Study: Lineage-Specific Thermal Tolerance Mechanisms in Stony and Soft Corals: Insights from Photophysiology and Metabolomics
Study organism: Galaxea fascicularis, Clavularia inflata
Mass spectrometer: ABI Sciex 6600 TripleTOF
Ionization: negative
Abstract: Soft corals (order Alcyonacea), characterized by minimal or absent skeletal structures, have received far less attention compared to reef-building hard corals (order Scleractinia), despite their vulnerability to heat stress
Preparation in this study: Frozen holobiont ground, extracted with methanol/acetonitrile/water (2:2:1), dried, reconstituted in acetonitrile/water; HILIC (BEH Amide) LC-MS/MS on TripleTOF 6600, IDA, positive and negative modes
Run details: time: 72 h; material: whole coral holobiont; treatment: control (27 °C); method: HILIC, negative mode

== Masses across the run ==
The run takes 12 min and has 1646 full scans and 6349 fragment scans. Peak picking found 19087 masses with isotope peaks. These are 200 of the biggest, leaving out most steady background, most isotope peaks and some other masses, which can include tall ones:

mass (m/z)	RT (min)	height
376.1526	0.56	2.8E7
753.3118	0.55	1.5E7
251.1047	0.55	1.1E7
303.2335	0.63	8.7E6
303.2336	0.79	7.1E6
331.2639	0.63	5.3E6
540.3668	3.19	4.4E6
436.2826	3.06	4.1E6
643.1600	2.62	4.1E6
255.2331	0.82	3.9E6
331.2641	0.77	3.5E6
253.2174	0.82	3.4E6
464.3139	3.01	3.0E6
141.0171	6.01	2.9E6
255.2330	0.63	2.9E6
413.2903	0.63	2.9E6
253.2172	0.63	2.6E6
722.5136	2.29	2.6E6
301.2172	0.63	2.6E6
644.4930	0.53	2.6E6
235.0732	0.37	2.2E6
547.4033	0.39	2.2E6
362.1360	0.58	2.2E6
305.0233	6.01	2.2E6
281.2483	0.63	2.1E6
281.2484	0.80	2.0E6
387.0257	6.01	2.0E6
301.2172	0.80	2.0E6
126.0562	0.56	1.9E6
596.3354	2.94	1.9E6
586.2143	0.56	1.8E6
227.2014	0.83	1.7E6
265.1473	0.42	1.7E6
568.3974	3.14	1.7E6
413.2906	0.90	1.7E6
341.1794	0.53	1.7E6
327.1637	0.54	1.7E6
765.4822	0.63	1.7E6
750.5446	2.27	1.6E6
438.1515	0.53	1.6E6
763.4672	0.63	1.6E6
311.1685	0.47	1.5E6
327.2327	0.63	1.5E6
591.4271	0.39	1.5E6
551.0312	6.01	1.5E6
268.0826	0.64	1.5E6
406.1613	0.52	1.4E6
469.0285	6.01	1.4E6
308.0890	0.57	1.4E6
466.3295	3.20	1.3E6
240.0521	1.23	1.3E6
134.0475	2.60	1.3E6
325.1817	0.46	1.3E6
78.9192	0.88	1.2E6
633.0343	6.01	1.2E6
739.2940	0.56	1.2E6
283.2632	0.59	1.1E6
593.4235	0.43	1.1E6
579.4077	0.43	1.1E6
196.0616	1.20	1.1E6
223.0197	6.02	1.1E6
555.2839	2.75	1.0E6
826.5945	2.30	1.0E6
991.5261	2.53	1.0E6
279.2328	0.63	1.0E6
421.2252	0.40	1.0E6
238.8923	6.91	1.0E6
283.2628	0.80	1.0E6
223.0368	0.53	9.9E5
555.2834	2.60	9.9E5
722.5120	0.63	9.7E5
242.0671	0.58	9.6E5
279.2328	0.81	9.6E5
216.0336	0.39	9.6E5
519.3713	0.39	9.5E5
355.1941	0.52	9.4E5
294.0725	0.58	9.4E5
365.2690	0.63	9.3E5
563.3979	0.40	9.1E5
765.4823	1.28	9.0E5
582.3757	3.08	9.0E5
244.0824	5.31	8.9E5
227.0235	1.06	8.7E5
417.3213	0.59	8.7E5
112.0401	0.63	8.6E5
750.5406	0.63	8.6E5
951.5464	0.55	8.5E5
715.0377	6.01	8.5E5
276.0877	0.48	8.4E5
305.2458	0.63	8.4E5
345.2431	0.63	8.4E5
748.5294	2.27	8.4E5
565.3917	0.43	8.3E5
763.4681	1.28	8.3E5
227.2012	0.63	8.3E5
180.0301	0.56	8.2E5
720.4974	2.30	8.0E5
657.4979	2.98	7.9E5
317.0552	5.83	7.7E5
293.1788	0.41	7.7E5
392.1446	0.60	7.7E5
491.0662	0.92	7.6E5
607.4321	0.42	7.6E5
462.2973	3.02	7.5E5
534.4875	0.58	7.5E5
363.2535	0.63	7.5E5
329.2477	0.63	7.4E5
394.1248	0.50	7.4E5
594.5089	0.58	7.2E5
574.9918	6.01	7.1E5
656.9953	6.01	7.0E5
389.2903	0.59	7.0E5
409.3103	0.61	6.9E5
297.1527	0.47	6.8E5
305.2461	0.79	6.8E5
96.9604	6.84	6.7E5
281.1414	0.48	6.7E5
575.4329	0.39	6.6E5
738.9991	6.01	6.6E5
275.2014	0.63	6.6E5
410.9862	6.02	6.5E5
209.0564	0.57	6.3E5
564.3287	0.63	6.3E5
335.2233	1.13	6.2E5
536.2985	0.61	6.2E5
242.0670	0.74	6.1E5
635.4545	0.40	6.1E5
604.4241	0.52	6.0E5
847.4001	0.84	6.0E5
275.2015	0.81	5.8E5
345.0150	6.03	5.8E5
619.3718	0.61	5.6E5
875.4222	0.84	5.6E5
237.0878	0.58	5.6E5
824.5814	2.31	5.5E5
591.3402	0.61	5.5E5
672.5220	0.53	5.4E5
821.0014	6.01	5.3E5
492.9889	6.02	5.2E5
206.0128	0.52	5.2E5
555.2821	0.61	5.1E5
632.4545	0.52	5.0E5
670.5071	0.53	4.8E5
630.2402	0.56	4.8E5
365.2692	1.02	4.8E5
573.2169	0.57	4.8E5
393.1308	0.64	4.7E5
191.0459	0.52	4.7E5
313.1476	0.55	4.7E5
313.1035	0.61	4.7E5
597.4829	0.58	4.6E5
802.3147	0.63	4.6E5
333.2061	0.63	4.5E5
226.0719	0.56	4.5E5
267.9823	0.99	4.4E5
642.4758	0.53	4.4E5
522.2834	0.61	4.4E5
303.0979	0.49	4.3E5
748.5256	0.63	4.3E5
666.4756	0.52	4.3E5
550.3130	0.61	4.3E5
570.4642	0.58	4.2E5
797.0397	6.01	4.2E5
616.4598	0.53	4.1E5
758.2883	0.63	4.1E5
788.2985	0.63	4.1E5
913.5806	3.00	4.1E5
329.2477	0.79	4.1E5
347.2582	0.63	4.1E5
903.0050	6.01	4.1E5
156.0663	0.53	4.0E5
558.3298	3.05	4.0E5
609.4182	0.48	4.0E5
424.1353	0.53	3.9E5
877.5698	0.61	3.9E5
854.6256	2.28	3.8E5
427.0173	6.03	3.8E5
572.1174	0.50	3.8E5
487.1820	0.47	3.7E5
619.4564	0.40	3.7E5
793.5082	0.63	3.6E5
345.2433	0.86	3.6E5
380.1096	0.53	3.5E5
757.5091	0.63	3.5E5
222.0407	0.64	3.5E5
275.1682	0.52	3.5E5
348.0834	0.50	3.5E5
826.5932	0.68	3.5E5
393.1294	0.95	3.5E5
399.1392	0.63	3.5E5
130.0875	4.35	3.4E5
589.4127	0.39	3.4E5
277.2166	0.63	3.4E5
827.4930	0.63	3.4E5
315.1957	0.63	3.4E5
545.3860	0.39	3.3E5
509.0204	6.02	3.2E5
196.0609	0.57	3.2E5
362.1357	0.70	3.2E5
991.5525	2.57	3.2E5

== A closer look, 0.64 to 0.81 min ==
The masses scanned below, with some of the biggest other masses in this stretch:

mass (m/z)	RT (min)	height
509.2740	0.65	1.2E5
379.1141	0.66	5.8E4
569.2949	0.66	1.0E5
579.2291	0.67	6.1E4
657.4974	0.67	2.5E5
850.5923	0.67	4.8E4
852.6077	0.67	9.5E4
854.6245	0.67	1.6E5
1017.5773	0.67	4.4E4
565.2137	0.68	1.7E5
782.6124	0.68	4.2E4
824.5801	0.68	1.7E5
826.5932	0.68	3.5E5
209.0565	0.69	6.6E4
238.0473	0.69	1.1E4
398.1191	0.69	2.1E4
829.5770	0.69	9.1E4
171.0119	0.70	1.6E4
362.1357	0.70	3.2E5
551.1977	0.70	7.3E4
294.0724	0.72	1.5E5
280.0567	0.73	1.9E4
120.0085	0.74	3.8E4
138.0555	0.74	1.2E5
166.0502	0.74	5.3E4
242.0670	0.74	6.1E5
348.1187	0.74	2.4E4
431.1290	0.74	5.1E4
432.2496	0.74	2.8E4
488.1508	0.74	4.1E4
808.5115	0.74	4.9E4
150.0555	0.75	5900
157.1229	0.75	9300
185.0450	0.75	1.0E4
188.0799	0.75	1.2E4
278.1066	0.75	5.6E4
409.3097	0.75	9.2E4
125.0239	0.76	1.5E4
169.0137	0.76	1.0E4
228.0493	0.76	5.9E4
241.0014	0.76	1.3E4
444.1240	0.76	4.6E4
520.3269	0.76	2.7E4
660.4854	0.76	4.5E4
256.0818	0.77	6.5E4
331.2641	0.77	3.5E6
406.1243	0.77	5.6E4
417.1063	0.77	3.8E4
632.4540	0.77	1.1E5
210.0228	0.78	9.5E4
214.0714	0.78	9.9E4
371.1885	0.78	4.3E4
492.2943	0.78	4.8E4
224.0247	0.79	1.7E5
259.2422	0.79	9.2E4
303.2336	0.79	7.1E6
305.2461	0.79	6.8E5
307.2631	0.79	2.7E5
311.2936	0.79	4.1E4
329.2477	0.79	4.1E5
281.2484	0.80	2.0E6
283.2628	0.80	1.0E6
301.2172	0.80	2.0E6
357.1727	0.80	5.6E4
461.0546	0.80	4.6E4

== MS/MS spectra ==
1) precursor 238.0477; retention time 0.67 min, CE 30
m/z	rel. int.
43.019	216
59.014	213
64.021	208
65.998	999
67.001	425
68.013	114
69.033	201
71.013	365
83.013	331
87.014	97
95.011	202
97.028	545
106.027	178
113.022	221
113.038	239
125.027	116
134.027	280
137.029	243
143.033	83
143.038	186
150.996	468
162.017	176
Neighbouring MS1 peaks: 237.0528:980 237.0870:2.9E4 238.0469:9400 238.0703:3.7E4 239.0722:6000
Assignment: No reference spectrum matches. Formula: undetermined. Precursor loses C2H8NO4P to 97.028. Small ions: 71.013 C3H3O2-, 68.013 C3H2NO-, 59.014 C2H3O2-, 43.019 C2H3O-. The spectrum may be mixed.

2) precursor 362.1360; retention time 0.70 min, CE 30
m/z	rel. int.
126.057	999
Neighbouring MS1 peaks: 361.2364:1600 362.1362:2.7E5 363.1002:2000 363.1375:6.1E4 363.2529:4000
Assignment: Best ion formula, uncertain: C17H20N3O6-. Another ion of the same compound would help confirm this.
Annotated peaks: 126.057 = C6H8NO2-

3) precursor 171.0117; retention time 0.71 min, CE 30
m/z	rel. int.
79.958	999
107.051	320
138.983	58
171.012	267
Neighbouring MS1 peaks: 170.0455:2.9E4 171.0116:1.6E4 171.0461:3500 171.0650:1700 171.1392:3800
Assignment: [M-H]- of C7H8O3S; a weak lead is p-Toluenesulfonic acid, Cc1ccc(S(=O)(=O)O)cc1 or something close to it.
Possible structures for C7H8O3S [M-H]- (probability): p-Toluenesulfonic acid, Cc1ccc(S(=O)(=O)O)cc1 0.49; 2-Methylbenzenesulfonic acid, Cc1ccccc1S(=O)(=O)O 0.14; Phenylmethanesulfonic acid, O=S(=O)(O)Cc1ccccc1 0.06; not listed 0.31
Annotated peaks: 107.051 = C7H7O- (loss of O2S); 171.012 = C7H7O3S- precursor

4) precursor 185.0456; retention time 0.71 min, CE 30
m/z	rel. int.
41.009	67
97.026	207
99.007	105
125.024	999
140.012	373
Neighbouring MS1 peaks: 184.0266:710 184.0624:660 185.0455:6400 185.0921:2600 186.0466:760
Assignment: Best ion formula, uncertain: C8H9O5-.
Annotated peaks: 125.024 = C6H5O3- (loss of C2H4O2)

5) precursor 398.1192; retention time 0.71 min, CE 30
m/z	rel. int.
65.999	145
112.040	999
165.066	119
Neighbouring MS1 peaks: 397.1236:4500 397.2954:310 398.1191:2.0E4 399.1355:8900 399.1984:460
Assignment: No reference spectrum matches. Candidate ion formulas, none certain: C16H20N3O9-, score 0.56. The first would be C16H21N3O9 as [M-H]-. If C16H20N3O9-: peaks explained: 165.066 C8H9N2O2-, 112.040 C5H6NO2-, 65.999 C3NO-.

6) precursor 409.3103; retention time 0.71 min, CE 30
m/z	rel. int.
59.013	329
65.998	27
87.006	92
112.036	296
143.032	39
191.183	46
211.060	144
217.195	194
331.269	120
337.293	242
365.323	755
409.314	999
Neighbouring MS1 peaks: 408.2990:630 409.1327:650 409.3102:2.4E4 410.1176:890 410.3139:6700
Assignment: Tentatively the lipid FA 28:7 (C28H42O2, [M-H]-). This scan alone may not settle the call.
Annotated peaks: 59.013 = C2H3O2-; 217.195 = C16H25-; 337.293 = C25H37- (loss of C3H4O2); 365.323 = C27H41- (loss of CO2); 409.314 = C28H41O2- precursor

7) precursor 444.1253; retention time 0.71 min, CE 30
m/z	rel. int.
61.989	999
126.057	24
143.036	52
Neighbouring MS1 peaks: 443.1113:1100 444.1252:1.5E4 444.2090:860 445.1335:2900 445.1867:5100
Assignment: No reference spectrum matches. Candidate ion formulas, none certain: C15H27NO12P-, score 0.70; C26H22NO4S-, score 0.16.

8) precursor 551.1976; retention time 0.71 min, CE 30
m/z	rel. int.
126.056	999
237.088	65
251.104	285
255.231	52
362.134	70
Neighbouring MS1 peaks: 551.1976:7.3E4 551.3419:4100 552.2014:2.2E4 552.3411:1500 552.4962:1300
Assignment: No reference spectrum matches. Candidate ion formulas, none certain: C24H31N4O11-, score 0.13.

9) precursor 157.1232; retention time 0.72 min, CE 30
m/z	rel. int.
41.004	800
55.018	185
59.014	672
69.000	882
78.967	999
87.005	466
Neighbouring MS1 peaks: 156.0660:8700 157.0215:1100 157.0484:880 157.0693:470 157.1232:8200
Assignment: Best ion formula, uncertain: C9H17O2-. Some main peaks are unassigned, so the spectrum may be mixed.

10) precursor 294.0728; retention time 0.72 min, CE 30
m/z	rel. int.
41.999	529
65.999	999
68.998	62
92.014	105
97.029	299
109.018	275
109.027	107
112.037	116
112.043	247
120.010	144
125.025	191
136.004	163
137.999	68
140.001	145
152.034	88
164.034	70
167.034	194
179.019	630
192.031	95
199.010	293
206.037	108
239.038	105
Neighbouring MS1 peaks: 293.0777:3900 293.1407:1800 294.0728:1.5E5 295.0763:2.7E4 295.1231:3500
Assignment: Best ion formula, uncertain: C12H12N3O6-.
Annotated peaks: 41.999 = CNO-; 65.999 = C3NO-; 68.998 = C3HO2-; 97.029 = C5H5O2-; 125.025 = C6H5O3-; 152.034 = C7H6NO3-; 164.034 = C8H6NO3-; 167.034 = C8H7O4-; 192.031 = C9H6NO4-

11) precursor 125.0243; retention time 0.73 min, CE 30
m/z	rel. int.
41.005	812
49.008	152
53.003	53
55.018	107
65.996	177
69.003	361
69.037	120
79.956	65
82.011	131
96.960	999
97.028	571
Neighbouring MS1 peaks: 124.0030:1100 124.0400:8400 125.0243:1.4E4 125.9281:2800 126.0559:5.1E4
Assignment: Best ion formula, uncertain: C6H5O3-. Another ion of the same compound would help confirm this. Some main peaks are unassigned, so the spectrum may be mixed.

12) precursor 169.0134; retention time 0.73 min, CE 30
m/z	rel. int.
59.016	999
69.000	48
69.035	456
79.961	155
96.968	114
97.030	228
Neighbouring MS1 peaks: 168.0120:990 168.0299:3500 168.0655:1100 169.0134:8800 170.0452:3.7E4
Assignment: Best ion formula, uncertain: C7H5O5-. This scan alone may not settle the call. Some main peaks are unassigned, so the spectrum may be mixed.

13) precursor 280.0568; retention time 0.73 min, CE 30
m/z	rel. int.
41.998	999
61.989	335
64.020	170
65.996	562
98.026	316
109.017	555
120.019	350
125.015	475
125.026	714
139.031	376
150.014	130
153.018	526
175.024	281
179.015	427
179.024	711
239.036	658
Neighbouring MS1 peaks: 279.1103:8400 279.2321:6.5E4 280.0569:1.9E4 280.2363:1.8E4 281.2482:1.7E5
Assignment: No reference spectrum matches. Formula: undetermined. Small ions: 98.026 C4H4NO2-, 64.020 C4H2N-. The spectrum may be mixed.

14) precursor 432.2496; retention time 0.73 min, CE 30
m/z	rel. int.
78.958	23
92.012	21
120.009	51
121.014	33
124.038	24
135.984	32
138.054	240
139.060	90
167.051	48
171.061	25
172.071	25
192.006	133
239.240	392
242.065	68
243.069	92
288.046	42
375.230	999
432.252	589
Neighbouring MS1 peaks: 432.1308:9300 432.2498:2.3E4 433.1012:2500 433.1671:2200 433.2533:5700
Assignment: Best ion formula, uncertain: C21H39NO6P-.
Possible structures for C21H40NO6P [M-H]- (probability): CCCCCCCCCCCCCCC=COCC(O)COP(=O)(O)OCC#N (in silico) 0.14; not listed 0.86
Annotated peaks: 138.054 = C7H8NO2-; 167.051 = C12H7O-; 192.006 = C5H7NO5P-; 239.240 = C16H31O-; 375.230 = C19H36O5P- (loss of C2H3NO); 432.252 = C21H39NO6P- precursor

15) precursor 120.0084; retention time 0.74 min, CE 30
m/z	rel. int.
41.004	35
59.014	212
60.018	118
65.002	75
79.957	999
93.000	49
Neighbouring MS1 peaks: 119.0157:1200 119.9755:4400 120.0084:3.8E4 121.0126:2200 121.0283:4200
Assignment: Appears at about the same time as scan 10, which has this ion among its fragments, so it may be a piece broken off in the ion source. From this scan alone: Ion formula C6H2NO2-; adduct and structure open. This scan alone may not settle the call. Some main peaks are unassigned, so the spectrum may be mixed.

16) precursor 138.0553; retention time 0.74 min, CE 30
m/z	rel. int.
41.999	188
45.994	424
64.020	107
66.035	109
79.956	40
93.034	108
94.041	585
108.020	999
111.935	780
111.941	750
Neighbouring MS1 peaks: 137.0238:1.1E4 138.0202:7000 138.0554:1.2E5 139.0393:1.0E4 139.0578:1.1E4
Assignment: Best ion formula, uncertain: C7H8NO2-.
Annotated peaks: 41.999 = CNO- (loss of C6H8O); 64.020 = C4H2N- (loss of C3H6O2); 66.035 = C4H4N- (loss of C3H4O2); 93.034 = C6H5O- (loss of CH3NO)

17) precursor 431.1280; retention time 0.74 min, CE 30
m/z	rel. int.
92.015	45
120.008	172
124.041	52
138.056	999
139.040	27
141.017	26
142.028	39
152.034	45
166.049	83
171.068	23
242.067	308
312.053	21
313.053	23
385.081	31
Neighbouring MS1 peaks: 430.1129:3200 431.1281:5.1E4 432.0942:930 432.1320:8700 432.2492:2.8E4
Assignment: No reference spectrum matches. Candidate ion formulas, none certain: C17H23N2O11-, score 0.24; C21H23N2O6S-, score 0.15.

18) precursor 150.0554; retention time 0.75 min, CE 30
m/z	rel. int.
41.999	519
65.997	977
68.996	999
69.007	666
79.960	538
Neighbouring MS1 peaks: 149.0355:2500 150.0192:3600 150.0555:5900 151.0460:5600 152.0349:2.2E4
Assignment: Ion C8H8NO2-, likely [M-H]- of C8H9NO2; structure open. Some main peaks are unassigned, so the spectrum may be mixed.

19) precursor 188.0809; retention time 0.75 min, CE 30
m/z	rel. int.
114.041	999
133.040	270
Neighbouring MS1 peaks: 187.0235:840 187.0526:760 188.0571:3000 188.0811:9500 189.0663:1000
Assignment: Best ion formula, uncertain: C10H10N3O-. This scan alone may not settle the call. Some main peaks are unassigned, so the spectrum may be mixed.

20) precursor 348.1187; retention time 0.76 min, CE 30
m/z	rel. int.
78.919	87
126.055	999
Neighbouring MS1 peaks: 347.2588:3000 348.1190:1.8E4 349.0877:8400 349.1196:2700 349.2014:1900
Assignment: Best ion formula, uncertain: C16H18N3O6-.
Possible structures for C16H19N3O6 [M-H]- (probability): Mitomycin b, COC1=C(C)C(=O)C2=C(C1=O)C(COC(N)=O)C1(O)C3C(CN21)N3C 0.14; not listed 0.86
Annotated peaks: 126.055 = C6H8NO2-

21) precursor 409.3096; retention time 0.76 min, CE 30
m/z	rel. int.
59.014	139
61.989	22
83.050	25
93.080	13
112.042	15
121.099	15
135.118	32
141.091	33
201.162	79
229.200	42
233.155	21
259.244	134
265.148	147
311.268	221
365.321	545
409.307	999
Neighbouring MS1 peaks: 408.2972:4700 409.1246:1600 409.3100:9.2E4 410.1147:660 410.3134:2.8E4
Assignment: Tentatively the lipid FA 28:7 (C28H42O2, [M-H]-).
Annotated peaks: 59.014 = C2H3O2-; 83.050 = C5H7O-; 135.118 = C10H15-; 141.091 = C8H13O2-; 259.244 = C19H31-; 365.321 = C27H41- (loss of CO2); 409.307 = C28H41O2- precursor

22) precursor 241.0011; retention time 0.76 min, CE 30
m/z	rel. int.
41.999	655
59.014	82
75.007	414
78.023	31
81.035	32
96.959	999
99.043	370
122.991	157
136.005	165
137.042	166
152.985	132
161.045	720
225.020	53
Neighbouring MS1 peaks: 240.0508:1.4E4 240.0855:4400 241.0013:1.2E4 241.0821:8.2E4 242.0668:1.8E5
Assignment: Best ion formula, uncertain: C6H9O8S-. Another ion of the same compound would help confirm this. The spectrum may be mixed.

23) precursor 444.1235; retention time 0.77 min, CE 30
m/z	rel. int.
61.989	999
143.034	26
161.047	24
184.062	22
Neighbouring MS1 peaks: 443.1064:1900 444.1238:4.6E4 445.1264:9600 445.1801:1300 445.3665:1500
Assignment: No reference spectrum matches. Candidate ion formulas, none certain: C15H27NO12P-, score 0.34; C17H22N3O11-, score 0.25.

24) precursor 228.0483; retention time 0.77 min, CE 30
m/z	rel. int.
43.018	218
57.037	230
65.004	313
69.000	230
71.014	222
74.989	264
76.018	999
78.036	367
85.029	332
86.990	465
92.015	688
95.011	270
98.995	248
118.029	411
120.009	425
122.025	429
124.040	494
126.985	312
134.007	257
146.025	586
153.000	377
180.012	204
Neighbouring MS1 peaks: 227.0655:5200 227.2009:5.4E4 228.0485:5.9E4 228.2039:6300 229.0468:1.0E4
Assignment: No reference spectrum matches. Formula: undetermined. Small ions: 71.014 C3H3O2-, 43.018 C2H3O-.

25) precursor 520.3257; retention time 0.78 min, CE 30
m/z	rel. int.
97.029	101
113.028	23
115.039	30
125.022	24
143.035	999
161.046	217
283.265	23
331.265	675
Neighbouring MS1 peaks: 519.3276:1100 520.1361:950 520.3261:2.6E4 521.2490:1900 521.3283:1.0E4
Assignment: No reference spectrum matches. Candidate ion formulas, none certain: C29H46NO7-, score 0.76. The first would be C29H47NO7 as [M-H]-. If C29H46NO7-: peaks explained: 331.265 C22H35O2-, 161.046 C6H9O5-, 143.035 C6H7O4-, 97.029 C5H5O2-.

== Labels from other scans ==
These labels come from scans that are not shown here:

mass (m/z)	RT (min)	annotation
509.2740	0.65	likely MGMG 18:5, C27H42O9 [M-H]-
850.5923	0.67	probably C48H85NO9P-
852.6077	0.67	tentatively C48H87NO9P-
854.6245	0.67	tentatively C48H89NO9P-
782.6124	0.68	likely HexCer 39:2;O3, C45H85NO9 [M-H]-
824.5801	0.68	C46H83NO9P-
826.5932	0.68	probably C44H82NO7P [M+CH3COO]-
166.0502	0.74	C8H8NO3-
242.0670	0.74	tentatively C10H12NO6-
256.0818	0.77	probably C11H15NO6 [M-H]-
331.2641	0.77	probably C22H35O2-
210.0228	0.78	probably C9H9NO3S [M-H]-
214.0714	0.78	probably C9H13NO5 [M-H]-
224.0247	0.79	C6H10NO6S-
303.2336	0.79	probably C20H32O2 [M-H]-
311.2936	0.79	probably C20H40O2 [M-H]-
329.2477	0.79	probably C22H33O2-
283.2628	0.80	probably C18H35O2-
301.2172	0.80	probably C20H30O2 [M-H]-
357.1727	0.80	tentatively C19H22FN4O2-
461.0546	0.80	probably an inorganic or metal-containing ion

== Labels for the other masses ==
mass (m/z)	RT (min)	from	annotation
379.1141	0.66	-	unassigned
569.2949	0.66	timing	probably [M+CH3COO]- of the molecule that gives 509.2740 (likely MGMG 18:5)
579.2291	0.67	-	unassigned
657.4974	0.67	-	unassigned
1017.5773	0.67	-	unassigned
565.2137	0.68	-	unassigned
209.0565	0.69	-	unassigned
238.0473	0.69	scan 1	unassigned
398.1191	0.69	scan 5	unassigned
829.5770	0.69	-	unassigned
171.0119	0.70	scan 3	tentatively p-Toluenesulfonic acid or an isomer, C7H8O3S [M-H]-, usually a lab contaminant
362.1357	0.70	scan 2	tentatively C17H20N3O6-
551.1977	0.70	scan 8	unassigned
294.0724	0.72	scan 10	tentatively C12H12N3O6-
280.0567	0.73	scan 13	unassigned
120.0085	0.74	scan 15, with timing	C6H2NO2-, probably an in-source fragment of the molecule that gives 294.0724 (tentatively C12H12N3O6-)
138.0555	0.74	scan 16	tentatively C7H8NO2-
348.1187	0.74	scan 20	tentatively C16H18N3O6-
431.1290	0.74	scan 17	unassigned
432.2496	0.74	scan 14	tentatively C21H39NO6P-
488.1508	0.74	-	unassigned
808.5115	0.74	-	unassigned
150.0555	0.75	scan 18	probably C8H9NO2 [M-H]- (the spectrum may be mixed)
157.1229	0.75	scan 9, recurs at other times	tentatively C9H17O2- (the spectrum may be mixed) (perhaps background, or a peak's tail)
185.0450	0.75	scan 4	tentatively C8H9O5-
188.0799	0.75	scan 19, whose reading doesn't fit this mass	unassigned
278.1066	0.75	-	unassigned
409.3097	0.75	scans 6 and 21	tentatively FA 28:7, C28H42O2 [M-H]-
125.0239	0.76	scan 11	tentatively C6H5O3- (the spectrum may be mixed)
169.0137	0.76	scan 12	tentatively C7H5O5- (the spectrum may be mixed)
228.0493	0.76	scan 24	unassigned
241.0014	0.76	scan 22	tentatively C6H9O8S- (the spectrum may be mixed)
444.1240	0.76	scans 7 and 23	unassigned
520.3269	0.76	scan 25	unassigned
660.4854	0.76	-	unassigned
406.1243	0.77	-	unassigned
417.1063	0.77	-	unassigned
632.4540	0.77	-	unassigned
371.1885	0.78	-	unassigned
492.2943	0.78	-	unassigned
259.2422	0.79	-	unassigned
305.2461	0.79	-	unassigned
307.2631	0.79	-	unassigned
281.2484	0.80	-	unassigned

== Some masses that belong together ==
- At 0.65 min, 2 masses probably come from one molecule, likely MGMG 18:5 (C27H42O9): 509.2740 [M-H]- and 569.2949 [M+CH3COO]-.